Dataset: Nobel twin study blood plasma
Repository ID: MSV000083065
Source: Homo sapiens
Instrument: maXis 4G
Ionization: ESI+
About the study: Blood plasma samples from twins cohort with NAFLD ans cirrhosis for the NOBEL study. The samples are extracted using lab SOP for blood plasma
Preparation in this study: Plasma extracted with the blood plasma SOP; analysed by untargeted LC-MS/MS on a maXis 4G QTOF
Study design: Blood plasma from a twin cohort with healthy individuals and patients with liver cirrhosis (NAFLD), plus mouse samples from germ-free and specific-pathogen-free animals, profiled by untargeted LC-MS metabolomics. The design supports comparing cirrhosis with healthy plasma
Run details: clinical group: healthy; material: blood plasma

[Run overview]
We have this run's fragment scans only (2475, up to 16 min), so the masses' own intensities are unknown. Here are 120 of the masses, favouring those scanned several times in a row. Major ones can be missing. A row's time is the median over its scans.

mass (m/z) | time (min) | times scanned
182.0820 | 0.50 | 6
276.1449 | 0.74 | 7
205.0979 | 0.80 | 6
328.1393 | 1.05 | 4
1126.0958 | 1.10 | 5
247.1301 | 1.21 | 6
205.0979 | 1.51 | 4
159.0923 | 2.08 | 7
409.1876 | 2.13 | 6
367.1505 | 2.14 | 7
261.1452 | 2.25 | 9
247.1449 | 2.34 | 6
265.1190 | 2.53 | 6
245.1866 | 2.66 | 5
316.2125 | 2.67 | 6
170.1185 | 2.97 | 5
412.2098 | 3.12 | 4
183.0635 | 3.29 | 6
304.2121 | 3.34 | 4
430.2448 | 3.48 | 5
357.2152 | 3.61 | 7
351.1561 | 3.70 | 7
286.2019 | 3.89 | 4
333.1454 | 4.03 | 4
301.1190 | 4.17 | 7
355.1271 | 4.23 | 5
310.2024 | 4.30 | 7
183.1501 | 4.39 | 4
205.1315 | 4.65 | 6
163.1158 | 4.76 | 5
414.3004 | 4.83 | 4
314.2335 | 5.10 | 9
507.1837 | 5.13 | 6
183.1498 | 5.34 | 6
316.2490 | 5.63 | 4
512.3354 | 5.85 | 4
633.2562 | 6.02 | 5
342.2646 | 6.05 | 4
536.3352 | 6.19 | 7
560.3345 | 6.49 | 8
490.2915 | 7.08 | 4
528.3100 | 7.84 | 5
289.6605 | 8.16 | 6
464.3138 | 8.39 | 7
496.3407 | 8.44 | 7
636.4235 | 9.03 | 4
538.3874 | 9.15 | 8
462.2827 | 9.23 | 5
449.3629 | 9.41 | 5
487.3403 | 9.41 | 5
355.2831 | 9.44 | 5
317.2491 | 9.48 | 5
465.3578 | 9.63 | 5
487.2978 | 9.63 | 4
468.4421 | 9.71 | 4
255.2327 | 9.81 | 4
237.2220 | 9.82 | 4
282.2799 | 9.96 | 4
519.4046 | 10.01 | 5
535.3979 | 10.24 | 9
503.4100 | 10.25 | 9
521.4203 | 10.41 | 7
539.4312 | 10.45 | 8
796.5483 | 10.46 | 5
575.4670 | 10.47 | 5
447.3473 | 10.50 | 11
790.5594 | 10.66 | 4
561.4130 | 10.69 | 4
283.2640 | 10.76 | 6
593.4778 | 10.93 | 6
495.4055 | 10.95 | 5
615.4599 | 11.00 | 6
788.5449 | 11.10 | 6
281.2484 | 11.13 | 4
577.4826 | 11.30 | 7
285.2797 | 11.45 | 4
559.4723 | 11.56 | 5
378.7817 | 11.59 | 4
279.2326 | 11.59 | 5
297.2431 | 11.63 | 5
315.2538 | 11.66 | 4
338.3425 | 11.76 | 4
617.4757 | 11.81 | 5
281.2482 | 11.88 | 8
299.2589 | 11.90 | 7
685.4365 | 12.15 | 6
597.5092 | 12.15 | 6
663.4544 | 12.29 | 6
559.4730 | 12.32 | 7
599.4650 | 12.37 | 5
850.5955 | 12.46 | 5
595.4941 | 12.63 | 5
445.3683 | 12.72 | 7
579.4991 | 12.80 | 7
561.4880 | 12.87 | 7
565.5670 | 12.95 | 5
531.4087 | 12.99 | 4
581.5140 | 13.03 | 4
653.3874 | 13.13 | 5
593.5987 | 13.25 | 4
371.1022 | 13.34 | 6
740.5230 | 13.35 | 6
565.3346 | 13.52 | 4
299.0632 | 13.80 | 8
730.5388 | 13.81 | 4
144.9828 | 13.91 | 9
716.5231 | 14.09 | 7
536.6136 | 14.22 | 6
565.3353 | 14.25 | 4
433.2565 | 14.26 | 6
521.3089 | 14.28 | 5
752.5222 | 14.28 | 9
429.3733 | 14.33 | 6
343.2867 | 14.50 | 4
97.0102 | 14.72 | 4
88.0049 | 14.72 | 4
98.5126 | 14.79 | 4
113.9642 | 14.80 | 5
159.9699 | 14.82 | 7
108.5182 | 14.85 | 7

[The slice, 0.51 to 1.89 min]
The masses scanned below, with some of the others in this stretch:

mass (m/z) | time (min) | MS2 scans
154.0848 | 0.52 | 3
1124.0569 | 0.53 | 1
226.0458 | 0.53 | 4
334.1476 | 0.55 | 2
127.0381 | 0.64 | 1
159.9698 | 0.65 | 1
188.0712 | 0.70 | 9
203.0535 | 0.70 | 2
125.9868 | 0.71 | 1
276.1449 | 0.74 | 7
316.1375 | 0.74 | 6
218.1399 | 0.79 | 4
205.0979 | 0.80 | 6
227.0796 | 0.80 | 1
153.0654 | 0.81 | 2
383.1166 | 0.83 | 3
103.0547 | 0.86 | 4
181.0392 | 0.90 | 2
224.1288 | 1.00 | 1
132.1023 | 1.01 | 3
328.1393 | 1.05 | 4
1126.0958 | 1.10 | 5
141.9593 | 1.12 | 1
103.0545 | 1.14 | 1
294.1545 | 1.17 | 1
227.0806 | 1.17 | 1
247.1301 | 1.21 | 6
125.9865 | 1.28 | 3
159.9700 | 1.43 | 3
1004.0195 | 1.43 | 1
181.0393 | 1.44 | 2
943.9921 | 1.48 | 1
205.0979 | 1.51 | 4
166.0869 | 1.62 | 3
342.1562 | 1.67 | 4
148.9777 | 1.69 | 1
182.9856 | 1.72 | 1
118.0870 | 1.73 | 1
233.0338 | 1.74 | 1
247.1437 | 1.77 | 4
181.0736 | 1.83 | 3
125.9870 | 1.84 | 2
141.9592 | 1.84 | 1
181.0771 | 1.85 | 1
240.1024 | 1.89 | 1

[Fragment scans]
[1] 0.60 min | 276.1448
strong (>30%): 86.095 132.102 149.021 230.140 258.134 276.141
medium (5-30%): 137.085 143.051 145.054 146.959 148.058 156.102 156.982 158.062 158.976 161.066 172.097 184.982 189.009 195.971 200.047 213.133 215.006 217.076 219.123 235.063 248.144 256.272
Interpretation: Precursor loses H2O to 258.134, CH2O2 to 230.140.

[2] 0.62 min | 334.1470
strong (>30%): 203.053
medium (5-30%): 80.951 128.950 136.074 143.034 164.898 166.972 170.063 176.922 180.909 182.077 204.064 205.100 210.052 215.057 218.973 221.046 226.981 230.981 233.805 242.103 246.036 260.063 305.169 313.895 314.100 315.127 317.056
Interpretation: Best ion formula, uncertain: C18H24NO3S+. A better scan would help confirm this. Some main peaks are unassigned, so the spectrum may be mixed.

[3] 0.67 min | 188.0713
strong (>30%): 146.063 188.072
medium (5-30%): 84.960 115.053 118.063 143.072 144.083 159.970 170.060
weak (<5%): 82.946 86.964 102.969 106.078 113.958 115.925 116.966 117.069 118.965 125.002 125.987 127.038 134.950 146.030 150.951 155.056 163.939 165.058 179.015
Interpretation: The ion is C11H10NO2+.

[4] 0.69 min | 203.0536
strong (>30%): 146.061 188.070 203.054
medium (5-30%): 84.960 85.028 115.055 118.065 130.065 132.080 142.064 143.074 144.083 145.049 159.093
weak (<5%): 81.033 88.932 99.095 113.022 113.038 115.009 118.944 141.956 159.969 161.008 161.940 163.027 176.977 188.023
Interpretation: Reads as calcium adduct ion (CaC6H15N2OS+). Estimated probability 0.57.

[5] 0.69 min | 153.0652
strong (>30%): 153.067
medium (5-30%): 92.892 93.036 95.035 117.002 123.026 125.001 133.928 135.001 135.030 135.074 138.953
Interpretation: Best ion formula, uncertain: C7H9N2O2+. A better scan would help confirm this. Some main peaks are unassigned, so the spectrum may be mixed.

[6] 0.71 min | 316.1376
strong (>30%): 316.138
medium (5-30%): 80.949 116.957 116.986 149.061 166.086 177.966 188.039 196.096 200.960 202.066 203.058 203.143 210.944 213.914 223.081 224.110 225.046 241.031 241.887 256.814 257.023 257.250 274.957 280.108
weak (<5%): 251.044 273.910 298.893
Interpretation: Best ion formula, uncertain: C12H23NNaO7+. A better scan would help confirm this.

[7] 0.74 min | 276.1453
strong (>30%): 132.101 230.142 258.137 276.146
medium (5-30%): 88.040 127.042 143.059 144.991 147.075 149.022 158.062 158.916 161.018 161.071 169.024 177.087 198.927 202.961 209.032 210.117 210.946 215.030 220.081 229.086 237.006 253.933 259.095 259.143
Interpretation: The ion is C12H22NO6+. A better scan would help confirm this.

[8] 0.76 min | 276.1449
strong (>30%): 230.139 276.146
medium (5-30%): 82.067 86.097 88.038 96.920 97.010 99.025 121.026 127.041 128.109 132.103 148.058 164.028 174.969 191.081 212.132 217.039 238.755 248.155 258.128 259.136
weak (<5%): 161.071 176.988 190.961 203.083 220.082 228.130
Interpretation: Best ion formula, uncertain: C12H22NO6+.

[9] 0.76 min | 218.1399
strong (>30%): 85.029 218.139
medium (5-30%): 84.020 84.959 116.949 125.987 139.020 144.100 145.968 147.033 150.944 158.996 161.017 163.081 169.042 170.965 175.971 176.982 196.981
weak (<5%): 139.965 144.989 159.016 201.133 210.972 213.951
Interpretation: The ion is C10H20NO4+. A better scan would help confirm this.

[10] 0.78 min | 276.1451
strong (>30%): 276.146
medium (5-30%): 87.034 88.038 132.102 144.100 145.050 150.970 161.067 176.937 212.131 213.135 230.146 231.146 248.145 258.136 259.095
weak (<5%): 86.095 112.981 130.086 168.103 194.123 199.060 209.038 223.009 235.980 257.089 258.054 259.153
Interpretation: The ion is C12H22NO6+. A better scan would help confirm this.

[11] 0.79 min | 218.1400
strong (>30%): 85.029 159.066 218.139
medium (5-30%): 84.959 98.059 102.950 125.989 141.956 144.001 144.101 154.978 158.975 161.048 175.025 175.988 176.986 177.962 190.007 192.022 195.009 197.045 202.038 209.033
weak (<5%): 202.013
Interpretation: The ion is C10H20NO4+.

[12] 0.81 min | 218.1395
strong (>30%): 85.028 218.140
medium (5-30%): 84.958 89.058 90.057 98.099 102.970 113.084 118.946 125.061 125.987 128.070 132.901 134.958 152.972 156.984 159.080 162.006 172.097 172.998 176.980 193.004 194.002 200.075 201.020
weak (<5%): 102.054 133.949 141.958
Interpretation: Best ion formula, uncertain: C10H20NO4+. Estimated probability 0.84.
Annotated peaks:
- 85.028: C4H5O2+ (loss of C6H15NO2)
- 102.054: C4H8NO2+ (loss of C6H12O2)
- 125.061: C7H9O2+
- 218.140: C10H20NO4+ (precursor)

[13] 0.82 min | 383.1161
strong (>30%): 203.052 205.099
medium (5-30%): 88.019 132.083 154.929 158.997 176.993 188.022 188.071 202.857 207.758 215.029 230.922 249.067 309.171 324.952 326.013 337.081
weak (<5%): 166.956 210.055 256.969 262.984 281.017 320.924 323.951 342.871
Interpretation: Best ion formula, uncertain: C12H24NaO12+. A better scan would help confirm this. Estimated probability 0.78.
Annotated peaks:
- 203.052: C6H12NaO6+ (loss of C6H12O6)

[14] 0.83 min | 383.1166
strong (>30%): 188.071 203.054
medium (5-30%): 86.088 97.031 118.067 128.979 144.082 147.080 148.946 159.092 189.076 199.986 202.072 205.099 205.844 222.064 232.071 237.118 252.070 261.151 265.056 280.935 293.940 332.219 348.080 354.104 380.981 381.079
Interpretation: Best ion formula, uncertain: C12H24NaO12+. A better scan would help confirm this. Some main peaks are unassigned, so the spectrum may be mixed.

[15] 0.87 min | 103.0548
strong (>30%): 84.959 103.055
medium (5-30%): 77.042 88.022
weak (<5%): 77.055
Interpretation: Best ion formula, uncertain: C8H7+. Possibly formed in the source.

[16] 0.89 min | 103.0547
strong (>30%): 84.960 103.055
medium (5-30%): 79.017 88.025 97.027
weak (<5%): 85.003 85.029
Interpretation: Best ion formula, uncertain: C8H7+. Possibly formed in the source.

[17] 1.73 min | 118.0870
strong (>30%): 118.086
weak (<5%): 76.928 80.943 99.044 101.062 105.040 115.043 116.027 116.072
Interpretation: Best ion formula, uncertain: C5H12NO2+. A better scan would help confirm this.

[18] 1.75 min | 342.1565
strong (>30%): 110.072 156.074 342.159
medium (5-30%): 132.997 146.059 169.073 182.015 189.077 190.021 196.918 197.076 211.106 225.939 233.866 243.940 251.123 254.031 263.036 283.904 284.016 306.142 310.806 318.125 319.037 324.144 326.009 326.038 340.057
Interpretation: The ion is C17H20N5O3+.

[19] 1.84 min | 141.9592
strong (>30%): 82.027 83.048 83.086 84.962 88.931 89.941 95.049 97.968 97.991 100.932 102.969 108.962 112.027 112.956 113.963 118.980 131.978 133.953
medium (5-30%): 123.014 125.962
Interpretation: Reads as inorganic or metal-containing ion. Estimated probability 0.65.

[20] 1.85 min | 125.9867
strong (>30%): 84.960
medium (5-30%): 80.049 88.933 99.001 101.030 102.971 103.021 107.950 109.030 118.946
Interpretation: Reads as inorganic or metal-containing ion. Estimated probability 0.80.

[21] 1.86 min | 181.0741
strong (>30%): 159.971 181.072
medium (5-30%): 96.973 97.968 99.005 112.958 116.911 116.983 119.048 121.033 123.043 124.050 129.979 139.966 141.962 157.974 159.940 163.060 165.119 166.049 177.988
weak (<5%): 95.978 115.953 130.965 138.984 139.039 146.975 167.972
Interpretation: Reads as inorganic or metal-containing ion. A better scan would help confirm this. Estimated probability 0.67.

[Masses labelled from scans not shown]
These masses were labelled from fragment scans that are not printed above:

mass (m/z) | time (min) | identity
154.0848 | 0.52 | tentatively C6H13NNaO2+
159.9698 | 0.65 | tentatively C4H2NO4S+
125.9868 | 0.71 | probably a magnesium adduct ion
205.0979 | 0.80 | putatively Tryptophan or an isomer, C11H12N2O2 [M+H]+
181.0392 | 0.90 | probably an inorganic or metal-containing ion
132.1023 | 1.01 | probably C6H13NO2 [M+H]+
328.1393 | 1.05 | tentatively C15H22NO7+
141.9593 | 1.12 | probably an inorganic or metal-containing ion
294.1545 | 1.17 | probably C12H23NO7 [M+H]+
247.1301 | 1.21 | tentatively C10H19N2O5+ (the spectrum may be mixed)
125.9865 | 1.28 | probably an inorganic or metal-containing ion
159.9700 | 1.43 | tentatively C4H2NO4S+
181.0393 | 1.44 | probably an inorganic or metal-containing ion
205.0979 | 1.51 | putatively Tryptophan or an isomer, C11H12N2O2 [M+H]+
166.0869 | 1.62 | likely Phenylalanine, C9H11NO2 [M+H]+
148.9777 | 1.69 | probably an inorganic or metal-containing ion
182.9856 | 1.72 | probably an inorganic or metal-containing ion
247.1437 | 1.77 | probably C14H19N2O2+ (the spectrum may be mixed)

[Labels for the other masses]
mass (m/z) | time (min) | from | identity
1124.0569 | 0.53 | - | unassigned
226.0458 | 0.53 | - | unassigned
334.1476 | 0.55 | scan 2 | tentatively C18H24NO3S+ (the spectrum may be mixed)
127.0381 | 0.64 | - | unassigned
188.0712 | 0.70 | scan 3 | probably C11H10NO2+
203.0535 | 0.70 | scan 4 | probably a calcium adduct ion
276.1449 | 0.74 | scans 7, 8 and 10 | probably C12H22NO6+
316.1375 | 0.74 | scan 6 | tentatively C12H23NNaO7+
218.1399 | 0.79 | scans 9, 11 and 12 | probably C10H20NO4+
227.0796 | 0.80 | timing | probably [M+Na]+ of the molecule that gives 205.0979 (putatively Tryptophan or an isomer)
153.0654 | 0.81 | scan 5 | tentatively C7H9N2O2+ (the spectrum may be mixed)
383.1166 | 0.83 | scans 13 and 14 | tentatively C12H24NaO12+
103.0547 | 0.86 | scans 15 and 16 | tentatively C8H7+
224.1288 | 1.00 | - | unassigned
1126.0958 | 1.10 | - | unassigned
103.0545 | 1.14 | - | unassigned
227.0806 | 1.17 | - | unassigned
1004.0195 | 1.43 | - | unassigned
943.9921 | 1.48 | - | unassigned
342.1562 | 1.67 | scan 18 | probably C17H20N5O3+
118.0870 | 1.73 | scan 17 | tentatively C5H12NO2+
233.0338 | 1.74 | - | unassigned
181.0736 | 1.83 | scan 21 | probably an inorganic or metal-containing ion
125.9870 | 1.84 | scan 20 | probably an inorganic or metal-containing ion
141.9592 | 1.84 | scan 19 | probably an inorganic or metal-containing ion
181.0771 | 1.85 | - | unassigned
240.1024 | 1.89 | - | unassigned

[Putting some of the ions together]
- At 0.80 min, 2 masses probably come from one molecule, putatively Tryptophan or an isomer (C11H12N2O2): 205.0979 [M+H]+ and 227.0796 [M+Na]+.